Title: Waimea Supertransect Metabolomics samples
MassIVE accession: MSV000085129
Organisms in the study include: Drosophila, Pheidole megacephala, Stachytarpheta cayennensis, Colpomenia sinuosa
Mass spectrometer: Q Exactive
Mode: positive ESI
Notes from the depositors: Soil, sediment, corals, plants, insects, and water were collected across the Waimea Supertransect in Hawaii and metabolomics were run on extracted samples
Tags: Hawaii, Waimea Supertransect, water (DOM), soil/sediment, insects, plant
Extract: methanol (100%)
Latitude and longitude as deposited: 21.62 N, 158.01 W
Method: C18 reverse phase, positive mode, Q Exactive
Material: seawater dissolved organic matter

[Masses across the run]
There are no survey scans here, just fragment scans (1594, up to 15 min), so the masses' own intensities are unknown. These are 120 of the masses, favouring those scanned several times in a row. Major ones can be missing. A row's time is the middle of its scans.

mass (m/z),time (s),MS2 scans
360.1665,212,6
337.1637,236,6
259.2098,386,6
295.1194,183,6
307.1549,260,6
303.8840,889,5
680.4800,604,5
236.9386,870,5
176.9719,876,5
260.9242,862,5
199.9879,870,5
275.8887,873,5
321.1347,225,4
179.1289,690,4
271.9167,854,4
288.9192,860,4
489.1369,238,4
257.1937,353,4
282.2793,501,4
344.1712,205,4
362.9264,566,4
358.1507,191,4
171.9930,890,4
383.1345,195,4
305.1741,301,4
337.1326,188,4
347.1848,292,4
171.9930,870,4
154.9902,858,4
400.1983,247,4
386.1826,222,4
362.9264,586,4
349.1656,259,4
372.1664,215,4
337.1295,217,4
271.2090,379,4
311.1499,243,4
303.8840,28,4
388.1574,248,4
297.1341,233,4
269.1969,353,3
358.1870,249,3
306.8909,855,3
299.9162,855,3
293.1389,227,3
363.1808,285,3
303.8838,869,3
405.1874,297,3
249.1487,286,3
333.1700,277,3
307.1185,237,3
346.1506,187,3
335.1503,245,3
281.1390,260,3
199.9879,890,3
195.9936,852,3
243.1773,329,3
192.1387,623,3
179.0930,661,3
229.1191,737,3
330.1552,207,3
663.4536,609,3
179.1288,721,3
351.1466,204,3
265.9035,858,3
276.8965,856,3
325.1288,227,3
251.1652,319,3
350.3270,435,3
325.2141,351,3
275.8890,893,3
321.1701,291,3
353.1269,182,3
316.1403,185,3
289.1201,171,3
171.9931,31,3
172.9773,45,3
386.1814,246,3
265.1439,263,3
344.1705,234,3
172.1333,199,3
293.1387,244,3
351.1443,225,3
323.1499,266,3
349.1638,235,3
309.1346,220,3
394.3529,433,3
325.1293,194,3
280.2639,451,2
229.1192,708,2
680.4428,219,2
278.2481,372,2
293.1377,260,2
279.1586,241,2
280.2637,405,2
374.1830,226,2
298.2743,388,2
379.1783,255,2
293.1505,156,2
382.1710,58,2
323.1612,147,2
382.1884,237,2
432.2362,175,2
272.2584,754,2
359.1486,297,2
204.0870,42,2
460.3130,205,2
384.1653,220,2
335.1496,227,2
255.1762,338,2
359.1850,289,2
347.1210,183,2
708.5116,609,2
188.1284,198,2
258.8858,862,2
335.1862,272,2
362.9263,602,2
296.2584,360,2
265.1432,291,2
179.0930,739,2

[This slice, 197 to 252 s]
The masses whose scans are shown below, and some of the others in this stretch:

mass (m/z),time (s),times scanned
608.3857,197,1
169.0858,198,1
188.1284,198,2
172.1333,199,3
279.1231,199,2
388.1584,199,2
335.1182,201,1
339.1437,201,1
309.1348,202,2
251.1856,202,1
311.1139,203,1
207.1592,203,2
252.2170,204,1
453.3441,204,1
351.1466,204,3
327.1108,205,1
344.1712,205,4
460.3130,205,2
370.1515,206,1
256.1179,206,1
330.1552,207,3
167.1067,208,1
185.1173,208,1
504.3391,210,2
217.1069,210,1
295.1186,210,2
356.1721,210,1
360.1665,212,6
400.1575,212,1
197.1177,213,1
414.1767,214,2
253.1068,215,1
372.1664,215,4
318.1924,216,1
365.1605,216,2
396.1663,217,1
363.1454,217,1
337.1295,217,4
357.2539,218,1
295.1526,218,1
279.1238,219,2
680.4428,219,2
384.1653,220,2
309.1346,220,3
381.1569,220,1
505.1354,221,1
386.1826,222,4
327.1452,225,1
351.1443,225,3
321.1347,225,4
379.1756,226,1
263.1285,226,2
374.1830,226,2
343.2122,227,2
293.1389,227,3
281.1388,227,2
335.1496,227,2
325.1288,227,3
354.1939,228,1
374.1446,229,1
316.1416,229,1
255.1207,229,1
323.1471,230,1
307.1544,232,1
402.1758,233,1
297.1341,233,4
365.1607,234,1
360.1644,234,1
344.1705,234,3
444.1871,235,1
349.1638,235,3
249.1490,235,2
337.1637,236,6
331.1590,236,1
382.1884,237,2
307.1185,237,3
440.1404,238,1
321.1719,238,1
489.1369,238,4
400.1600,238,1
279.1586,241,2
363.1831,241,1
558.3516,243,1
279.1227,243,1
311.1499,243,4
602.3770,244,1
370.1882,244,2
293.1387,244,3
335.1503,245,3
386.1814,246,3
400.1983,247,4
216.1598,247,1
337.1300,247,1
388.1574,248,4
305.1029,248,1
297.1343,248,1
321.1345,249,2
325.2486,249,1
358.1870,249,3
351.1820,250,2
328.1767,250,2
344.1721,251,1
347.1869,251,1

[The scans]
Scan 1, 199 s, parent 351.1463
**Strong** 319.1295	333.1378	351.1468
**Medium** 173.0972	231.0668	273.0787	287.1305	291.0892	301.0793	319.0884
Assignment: Losses from the precursor: H2O to 333.1378, CH2O2 + H2O to 287.1305. Best ion formula, uncertain: C18H23O7+. A better scan would help confirm this. Estimated probability 0.64.

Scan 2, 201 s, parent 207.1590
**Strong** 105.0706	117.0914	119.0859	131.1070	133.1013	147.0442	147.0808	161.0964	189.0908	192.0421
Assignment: Assigned product ions: 131.1070 C7H15O2+, 117.0914 C6H13O2+. Ion C10H23O4+, likely [M+H]+ of C10H22O4; structure open.

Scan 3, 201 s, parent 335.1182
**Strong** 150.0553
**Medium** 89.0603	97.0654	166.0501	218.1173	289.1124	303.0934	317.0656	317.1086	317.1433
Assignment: Losses from the precursor: H2O to 317.1086, CH4O to 303.0934, CH2O2 to 289.1124. Small ions: 89.0603 C4H9O2+. Formula: undetermined. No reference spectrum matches.

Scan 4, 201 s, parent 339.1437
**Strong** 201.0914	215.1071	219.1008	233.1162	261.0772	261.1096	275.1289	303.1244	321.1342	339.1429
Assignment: Losses from the precursor: H2O to 321.1342, 2 H2O to 303.1244, CH2O2 + H2O to 275.1289. Assigned ions: 321.1342 C17H21O6+, 275.1289 C16H19O4+, 261.0772 C14H13O5+. Ion C17H23O7+, likely [M+H]+ of C17H22O7; structure open. Estimated probability 0.86.

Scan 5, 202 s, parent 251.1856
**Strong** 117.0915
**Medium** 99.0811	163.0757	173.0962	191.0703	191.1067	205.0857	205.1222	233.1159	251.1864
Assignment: Ion formula C12H27O5+; adduct and structure open. A better scan would help confirm this.

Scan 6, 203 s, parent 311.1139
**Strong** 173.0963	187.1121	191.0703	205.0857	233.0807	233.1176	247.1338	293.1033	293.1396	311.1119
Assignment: Losses from the precursor: H2O to 293.1033. Best ion formula, uncertain: C15H19O7+. This ion alone may not settle the call. Estimated probability 0.89.

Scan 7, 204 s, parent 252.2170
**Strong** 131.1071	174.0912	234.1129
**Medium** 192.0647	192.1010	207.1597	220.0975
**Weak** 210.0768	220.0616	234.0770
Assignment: Losses from the precursor: C2H7N to 207.1597. Best ion formula, uncertain: C12H30NO4+. A better scan would help confirm this. Much of the strong signal is not assigned to this ion.

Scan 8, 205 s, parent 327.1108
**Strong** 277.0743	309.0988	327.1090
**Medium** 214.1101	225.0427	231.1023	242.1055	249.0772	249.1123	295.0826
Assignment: Ion C15H20ClN2O4+, likely [M+H]+ of C15H19ClN2O4; structure open. A better scan would help confirm this. Estimated probability 0.78.

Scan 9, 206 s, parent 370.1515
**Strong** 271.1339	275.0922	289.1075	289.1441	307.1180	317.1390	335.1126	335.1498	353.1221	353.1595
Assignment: Fragments: 353.1221 C17H21O8+, 335.1126 C17H19O7+, 307.1180 C16H19O6+, 289.1075 C16H17O5+, 275.0922 C15H15O5+. Ion C17H24NO8+, likely [M+NH4]+ of C17H20O8; structure open. Estimated probability 0.85.

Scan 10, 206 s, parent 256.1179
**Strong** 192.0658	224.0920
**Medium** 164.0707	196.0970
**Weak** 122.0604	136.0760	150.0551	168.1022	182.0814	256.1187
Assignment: Reads as calcium adduct ion (CaC9H23NO3Na+). Estimated probability 0.58.

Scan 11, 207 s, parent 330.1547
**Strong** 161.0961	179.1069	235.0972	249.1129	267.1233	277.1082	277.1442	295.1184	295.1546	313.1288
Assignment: Losses from the precursor: NH3 to 313.1288, H2O + NH3 to 295.1184. Ion C15H24NO7+, likely [M+NH4]+ of C15H20O7; structure open. A better scan would help confirm this. Estimated probability 0.93.

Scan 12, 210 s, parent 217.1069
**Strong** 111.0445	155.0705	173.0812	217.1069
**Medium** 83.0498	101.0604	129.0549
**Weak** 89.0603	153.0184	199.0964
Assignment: [M+H]+ of C10H16O5; best candidate, uncertain: Lactone G (AA-DEG), O=C1CCCCC(=O)OCCOCCO1. Estimated probability 0.61.
Structure candidates for C10H16O5 [M+H]+, most likely first:
Lactone G (AA-DEG), O=C1CCCCC(=O)OCCOCCO1: 0.61
not listed: 0.39

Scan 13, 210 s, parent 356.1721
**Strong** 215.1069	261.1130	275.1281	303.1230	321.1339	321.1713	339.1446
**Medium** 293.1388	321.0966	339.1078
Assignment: Reads as calcium adduct ion (CaC13H32O8+). Estimated probability 0.91.

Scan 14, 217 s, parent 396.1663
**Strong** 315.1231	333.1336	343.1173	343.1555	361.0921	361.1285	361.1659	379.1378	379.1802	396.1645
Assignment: Losses from the precursor: H2O + NH3 to 361.1285. Fragment formulas: 379.1378 C19H23O8+, 361.1285 C19H21O7+, 343.1173 C19H19O6+, 333.1336 C18H21O6+. Ion C19H26NO8+, likely [M+NH4]+ of C19H22O8; structure open. Estimated probability 0.85.

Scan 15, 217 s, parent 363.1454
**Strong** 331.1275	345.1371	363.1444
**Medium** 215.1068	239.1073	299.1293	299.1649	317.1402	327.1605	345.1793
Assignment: Losses from the precursor: H2O to 345.1371, CH2O2 to 317.1402, CH2O2 + H2O to 299.1293. Ion C19H23O7+, likely [M+H]+ of C19H22O7; structure open. Estimated probability 0.78.
Structure candidates for C19H22O7 [M+H]+, most likely first:
Shinjulactone B, CC1=CC(=O)OC1C1(C)CC2OC(=O)CC3C(C)C(=O)C(O)=C1C23CO: 0.12
Nagilactone C, CC(C)c1oc(=O)cc2c1C(O)C1OC(=O)C3(C)C(O)C4OC4C2(C)C13: 0.08
not listed: 0.80

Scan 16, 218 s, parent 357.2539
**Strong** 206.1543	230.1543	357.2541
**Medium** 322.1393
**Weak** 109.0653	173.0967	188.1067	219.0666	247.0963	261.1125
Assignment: Peaks explained: 230.1543 C15H20NO+, 206.1543 C13H20NO+. Best ion formula, uncertain: C22H33N2O2+. Estimated probability 0.59.

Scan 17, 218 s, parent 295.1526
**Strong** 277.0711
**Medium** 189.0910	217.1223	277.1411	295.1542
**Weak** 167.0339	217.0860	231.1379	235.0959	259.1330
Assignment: Ion formula C16H23O5+; adduct and structure open. A better scan would help confirm this. Much of the strong signal is not assigned to this ion.

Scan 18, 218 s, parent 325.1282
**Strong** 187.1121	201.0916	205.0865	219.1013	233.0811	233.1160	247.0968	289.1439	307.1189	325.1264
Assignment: Likely metal adduct ion. Estimated probability 0.54.

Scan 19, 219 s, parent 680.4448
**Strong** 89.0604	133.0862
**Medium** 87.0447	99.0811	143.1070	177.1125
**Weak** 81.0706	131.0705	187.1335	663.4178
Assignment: Assigned product ions: 133.0862 C6H13O3+, 99.0811 C6H11O+, 89.0604 C4H9O2+. Tentatively OCCOCCOCCOCCOCCOCCOCCCCOCCOCCOCCOCCOCCOCCOCCO or a related isomer (C30H62O15, [M+NH4]+). Estimated probability 0.52.

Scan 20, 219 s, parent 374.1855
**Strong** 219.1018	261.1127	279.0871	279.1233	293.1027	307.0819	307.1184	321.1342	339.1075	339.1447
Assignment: Likely metal adduct ion. Estimated probability 0.68.

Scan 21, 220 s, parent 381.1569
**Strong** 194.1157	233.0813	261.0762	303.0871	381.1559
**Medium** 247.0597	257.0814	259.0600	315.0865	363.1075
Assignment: Best ion formula, uncertain: C19H25O8+. A better scan would help confirm this. Estimated probability 0.80.

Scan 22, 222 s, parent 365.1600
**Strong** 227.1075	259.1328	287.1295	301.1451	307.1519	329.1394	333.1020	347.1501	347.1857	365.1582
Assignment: Losses from the precursor: H2O to 347.1501, 2 H2O to 329.1394, CH2O2 + H2O to 301.1451. Ion C19H25O7+, likely [M+H]+ of C19H24O7; structure open. A better scan would help confirm this. Estimated probability 0.77.

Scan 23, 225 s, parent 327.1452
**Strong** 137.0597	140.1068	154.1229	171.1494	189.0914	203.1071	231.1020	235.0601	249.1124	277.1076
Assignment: Ion C16H23O7+, likely [M+H]+ of C16H22O7; structure open. A better scan would help confirm this. Estimated probability 0.90.

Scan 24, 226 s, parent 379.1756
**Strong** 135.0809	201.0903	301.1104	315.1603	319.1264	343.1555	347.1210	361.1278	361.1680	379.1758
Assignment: Losses from the precursor: H2O to 361.1680, 2 H2O to 343.1555, CH2O2 + H2O to 315.1603. Assigned ions: 361.1680 C20H25O6+, 315.1603 C19H23O4+, 301.1104 C17H17O5+. Ion C20H27O7+, likely [M+H]+ of C20H26O7; structure open. Estimated probability 0.92.

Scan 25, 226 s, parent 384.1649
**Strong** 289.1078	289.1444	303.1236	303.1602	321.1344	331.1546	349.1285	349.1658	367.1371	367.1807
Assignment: Losses from the precursor: H2O + NH3 to 349.1285. Fragment formulas: 367.1371 C18H23O8+, 349.1285 C18H21O7+, 303.1236 C17H19O5+. Ion C18H26NO8+, likely [M+NH4]+ of C18H22O8; structure open. Estimated probability 0.97.

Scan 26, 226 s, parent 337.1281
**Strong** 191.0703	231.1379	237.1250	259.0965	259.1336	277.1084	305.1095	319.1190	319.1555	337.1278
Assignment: Losses from the precursor: H2O to 319.1190, C2H4O2 to 277.1084, C6H10O4 to 191.0703. Ion formula C17H21O7+; adduct and structure open. A better scan would help confirm this. Estimated probability 0.96.

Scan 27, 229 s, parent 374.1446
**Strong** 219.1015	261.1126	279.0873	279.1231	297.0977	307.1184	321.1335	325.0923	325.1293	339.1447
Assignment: Best ion formula, uncertain: C16H24NO9+. A better scan would help confirm this. Estimated probability 0.73.

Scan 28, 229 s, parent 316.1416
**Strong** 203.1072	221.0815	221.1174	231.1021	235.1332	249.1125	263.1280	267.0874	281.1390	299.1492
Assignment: Reads as calcium adduct ion (CaC11H27NO5Na+). Estimated probability 0.64.

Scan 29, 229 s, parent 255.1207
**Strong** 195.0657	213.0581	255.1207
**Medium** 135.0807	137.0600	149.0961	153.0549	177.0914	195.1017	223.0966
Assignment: Formula: undetermined. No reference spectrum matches.

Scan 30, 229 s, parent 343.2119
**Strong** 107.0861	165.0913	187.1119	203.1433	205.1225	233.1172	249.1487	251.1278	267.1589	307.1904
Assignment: Losses from the precursor: 2 H2O to 307.1904. Best ion formula, uncertain: C18H31O6+. Estimated probability 0.81.

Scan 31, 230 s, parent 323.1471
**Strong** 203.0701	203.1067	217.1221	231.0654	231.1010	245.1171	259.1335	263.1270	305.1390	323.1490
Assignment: Losses from the precursor: H2O to 305.1390, C2H4O2 to 263.1270, CH2O2 + H2O to 259.1335. Assigned product ions: 305.1390 C17H21O5+, 263.1270 C15H19O4+, 259.1335 C16H19O3+, 245.1171 C15H17O3+. Best ion formula, uncertain: C17H23O6+. Estimated probability 0.58.

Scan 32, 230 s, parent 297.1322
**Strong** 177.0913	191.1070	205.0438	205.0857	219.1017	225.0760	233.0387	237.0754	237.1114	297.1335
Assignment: Losses from the precursor: C2H4O2 to 237.1114. Fragments: 225.0760 C11H13O5+, 219.1017 C13H15O3+, 205.0857 C12H13O3+, 177.0913 C11H13O2+. Ion C15H21O6+, likely [M+H]+ of C15H20O6; structure open. Estimated probability 0.79.

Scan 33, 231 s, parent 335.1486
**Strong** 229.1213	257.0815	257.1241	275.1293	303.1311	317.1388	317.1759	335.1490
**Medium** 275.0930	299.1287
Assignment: Losses from the precursor: H2O to 317.1388, 2 H2O to 299.1287, C2H4O2 to 275.1293. Fragment formulas: 317.1388 C18H21O5+, 299.1287 C18H19O4+, 275.1293 C16H19O4+, 275.0930 C15H15O5+, 257.0815 C15H13O4+, 229.1213 C15H17O2+. Best ion formula, uncertain: C18H23O6+. Estimated probability 0.79.

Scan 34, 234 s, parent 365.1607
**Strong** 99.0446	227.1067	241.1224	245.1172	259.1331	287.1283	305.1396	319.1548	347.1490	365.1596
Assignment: Reads as calcium adduct ion (CaC16H30O5Na+). Estimated probability 0.61.

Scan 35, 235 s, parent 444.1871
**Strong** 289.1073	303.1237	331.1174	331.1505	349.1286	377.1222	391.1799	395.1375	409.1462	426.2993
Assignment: Best ion formula, uncertain: C20H30NO10+. A better scan would help confirm this. Estimated probability 0.86.

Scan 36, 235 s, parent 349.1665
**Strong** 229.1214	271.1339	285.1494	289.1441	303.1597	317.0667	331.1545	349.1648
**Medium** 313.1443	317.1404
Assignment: Losses from the precursor: CH4O to 317.1404. Best ion formula, uncertain: C19H25O6+. A better scan would help confirm this. Estimated probability 0.89.

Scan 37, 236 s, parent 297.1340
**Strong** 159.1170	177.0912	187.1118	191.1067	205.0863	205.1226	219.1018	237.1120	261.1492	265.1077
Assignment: Losses from the precursor: CH4O to 265.1077, C2H4O2 to 237.1120. Fragment formulas: 219.1018 C13H15O3+, 187.1118 C13H15O+. Ion C15H21O6+, likely [M+H]+ of C15H20O6; structure open. Estimated probability 0.81.

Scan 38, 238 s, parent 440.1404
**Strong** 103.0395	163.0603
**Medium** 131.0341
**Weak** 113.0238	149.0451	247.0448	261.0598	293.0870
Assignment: Fragments: 163.0603 C6H11O5+, 131.0341 C5H7O4+, 103.0395 C4H7O3+. Ion C16H26NO13+, likely [M+NH4]+ of C16H22O13; structure open. Estimated probability 0.87.

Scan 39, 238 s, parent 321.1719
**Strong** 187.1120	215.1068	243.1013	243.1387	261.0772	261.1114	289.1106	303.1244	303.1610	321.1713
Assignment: Losses from the precursor: H2O to 303.1610. Ion formula C18H25O5+; adduct and structure open. A better scan would help confirm this. Estimated probability 0.90.

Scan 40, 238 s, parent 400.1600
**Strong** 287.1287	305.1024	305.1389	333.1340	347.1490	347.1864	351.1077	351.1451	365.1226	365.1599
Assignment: Losses from the precursor: H2O + NH3 to 365.1226. Best ion formula, uncertain: C18H26NO9+. A better scan would help confirm this. Estimated probability 0.72.

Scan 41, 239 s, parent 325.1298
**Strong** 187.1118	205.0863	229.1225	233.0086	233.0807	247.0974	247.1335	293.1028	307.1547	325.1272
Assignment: Losses from the precursor: CH4O to 293.1028. Best ion formula, uncertain: C16H21O7+. A better scan would help confirm this. Estimated probability 0.70.

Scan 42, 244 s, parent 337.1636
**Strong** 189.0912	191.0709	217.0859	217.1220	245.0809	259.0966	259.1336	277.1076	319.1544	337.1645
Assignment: Reads as calcium adduct ion (CaC18H30OCl+). Estimated probability 0.55.

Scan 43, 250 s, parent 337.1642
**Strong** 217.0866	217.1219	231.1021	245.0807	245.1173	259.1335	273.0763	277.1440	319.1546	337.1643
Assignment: Losses from the precursor: H2O to 319.1546, C2H4O2 to 277.1440. Ion C18H25O6+, likely [M+H]+ of C18H24O6; structure open. A better scan would help confirm this. Estimated probability 0.78.
Structure candidates for C18H24O6 [M+H]+, most likely first:
CCCC1C2=C(CCC3=C(CC1CC)C(=O)OC3O)C(O)OC2=O: 0.19
CC(O)C1OC(=O)CC2C3(C)CCCC4(C)C(=O)OC(C43)C3OC132 (in silico): 0.12
CC1C2OC(=O)C3C(=O)C(C)(O)OC2C2CCCCC2C1(C)C3=O: 0.06
COC1OC(=O)C=C2C3(C)CCCC(C)(C(C)=O)C3C(O)C3OC213: 0.03
not listed: 0.60

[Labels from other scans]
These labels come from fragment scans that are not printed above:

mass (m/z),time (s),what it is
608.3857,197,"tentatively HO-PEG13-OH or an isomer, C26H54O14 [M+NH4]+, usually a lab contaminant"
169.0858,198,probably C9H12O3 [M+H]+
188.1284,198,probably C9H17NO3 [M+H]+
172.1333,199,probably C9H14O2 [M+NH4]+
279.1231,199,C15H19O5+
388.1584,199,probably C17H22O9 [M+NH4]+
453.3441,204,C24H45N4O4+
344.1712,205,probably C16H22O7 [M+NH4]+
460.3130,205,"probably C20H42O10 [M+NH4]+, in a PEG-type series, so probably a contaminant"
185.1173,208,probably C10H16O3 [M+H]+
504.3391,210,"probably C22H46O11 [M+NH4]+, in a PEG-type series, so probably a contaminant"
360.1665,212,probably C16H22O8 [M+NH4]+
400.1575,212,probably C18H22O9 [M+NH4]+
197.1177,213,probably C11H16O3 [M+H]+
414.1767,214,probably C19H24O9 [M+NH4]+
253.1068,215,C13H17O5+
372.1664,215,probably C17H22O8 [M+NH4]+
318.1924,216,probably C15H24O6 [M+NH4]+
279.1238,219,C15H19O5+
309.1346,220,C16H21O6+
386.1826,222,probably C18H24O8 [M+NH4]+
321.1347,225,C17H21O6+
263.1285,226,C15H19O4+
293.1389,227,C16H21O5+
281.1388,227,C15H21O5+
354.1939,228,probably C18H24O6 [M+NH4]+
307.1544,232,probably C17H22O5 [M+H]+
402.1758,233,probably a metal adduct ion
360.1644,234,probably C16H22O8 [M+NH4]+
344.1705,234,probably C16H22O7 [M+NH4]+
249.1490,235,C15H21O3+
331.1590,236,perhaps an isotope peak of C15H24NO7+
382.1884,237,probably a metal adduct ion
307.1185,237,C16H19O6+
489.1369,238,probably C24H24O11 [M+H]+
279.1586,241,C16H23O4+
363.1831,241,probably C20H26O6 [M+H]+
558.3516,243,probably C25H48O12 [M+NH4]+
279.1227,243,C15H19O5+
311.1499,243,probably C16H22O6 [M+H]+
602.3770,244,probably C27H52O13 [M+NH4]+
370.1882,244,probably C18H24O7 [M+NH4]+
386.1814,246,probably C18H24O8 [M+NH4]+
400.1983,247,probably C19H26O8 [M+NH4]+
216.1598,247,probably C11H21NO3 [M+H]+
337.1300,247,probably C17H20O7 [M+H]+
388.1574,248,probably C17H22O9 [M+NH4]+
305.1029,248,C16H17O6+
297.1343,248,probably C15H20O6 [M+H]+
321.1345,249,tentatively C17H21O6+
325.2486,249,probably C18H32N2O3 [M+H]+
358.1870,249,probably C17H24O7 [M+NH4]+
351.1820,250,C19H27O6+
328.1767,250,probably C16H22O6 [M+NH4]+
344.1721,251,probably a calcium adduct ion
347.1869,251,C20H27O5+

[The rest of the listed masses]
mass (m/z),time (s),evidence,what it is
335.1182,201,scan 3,unlabelled
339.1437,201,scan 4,probably C17H22O7 [M+H]+
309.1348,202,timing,probably [M+H-H2O]+ of the molecule that gives 344.1712 (C16H22O7)
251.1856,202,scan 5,probably C12H27O5+
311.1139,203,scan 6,tentatively C15H19O7+
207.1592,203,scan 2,probably C10H22O4 [M+H]+
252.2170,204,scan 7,tentatively C12H30NO4+ (the spectrum may be mixed)
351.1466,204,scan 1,tentatively C18H23O7+
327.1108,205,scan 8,probably C15H19ClN2O4 [M+H]+
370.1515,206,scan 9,probably C17H20O8 [M+NH4]+
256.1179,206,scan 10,probably a calcium adduct ion
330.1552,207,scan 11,probably C15H20O7 [M+NH4]+
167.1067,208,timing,probably [M+H-H2O]+ of the molecule that gives 185.1173 (C10H16O3)
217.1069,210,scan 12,"tentatively Lactone G (AA-DEG), C10H16O5 [M+H]+, usually a lab contaminant"
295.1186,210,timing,probably [M+H-H2O]+ of the molecule that gives 330.1552 (C15H20O7)
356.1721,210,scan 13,probably a calcium adduct ion
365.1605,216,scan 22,probably C19H24O7 [M+H]+
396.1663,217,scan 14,probably C19H22O8 [M+NH4]+
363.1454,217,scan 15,probably C19H22O7 [M+H]+
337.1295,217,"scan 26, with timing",probably [M+H-H2O]+ of the molecule that gives 372.1664 (C17H22O8)
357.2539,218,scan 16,tentatively C22H33N2O2+
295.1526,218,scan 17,probably C16H23O5+ (the spectrum may be mixed)
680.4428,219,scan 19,"tentatively OCCOCCOCCOCCOCCOCCOCCCCOCCOCCOCCOCCOCCOCCOCCO or an isomer, C30H62O15 [M+NH4]+, usually a lab contaminant"
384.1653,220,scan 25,probably C18H22O8 [M+NH4]+
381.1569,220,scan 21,tentatively C19H25O8+
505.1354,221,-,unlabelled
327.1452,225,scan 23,probably C16H22O7 [M+H]+
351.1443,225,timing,probably [M+H-H2O]+ of the molecule that gives 386.1826 (C18H24O8)
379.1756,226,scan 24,probably C20H26O7 [M+H]+
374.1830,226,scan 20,probably a metal adduct ion
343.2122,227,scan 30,tentatively C18H31O6+
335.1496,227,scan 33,tentatively C18H23O6+
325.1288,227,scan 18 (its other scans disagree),probably a metal adduct ion
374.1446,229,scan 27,tentatively C16H24NO9+
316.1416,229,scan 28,probably a calcium adduct ion
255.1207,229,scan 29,unlabelled
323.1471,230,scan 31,tentatively C17H23O6+
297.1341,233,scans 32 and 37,probably C15H20O6 [M+H]+
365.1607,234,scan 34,probably a calcium adduct ion
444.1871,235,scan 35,tentatively C20H30NO10+
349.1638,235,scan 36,tentatively C19H25O6+
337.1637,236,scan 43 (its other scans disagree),probably C18H24O6 [M+H]+
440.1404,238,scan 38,probably C16H22O13 [M+NH4]+
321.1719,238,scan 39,probably C18H25O5+
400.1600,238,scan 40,tentatively C18H26NO9+
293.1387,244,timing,probably [M+H-H2O]+ of the molecule that gives 311.1499 (C16H22O6)
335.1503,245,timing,probably [M+H-H2O]+ of the molecule that gives 370.1882 (C18H24O7)

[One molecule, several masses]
- At 205 s, 2 masses probably come from one molecule, C16H22O7: 344.1712 [M+NH4]+ and 309.1348 [M+H-H2O]+.
- At 207 s, 2 masses probably come from one molecule, C15H20O7: 330.1552 [M+NH4]+ and 295.1186 [M+H-H2O]+.
- At 208 s, 2 masses probably come from one molecule, C10H16O3: 185.1173 [M+H]+ and 167.1067 [M+H-H2O]+.
- At 215 s, 2 masses probably come from one molecule, C17H22O8: 372.1664 [M+NH4]+ and 337.1295 [M+H-H2O]+.
- At 222 s, 2 masses probably come from one molecule, C18H24O8: 386.1826 [M+NH4]+ and 351.1443 [M+H-H2O]+.
- At 243 s, 2 masses probably come from one molecule, C16H22O6: 311.1499 [M+H]+ and 293.1387 [M+H-H2O]+.
- At 244 s, 2 masses probably come from one molecule, C18H24O7: 370.1882 [M+NH4]+ and 335.1503 [M+H-H2O]+.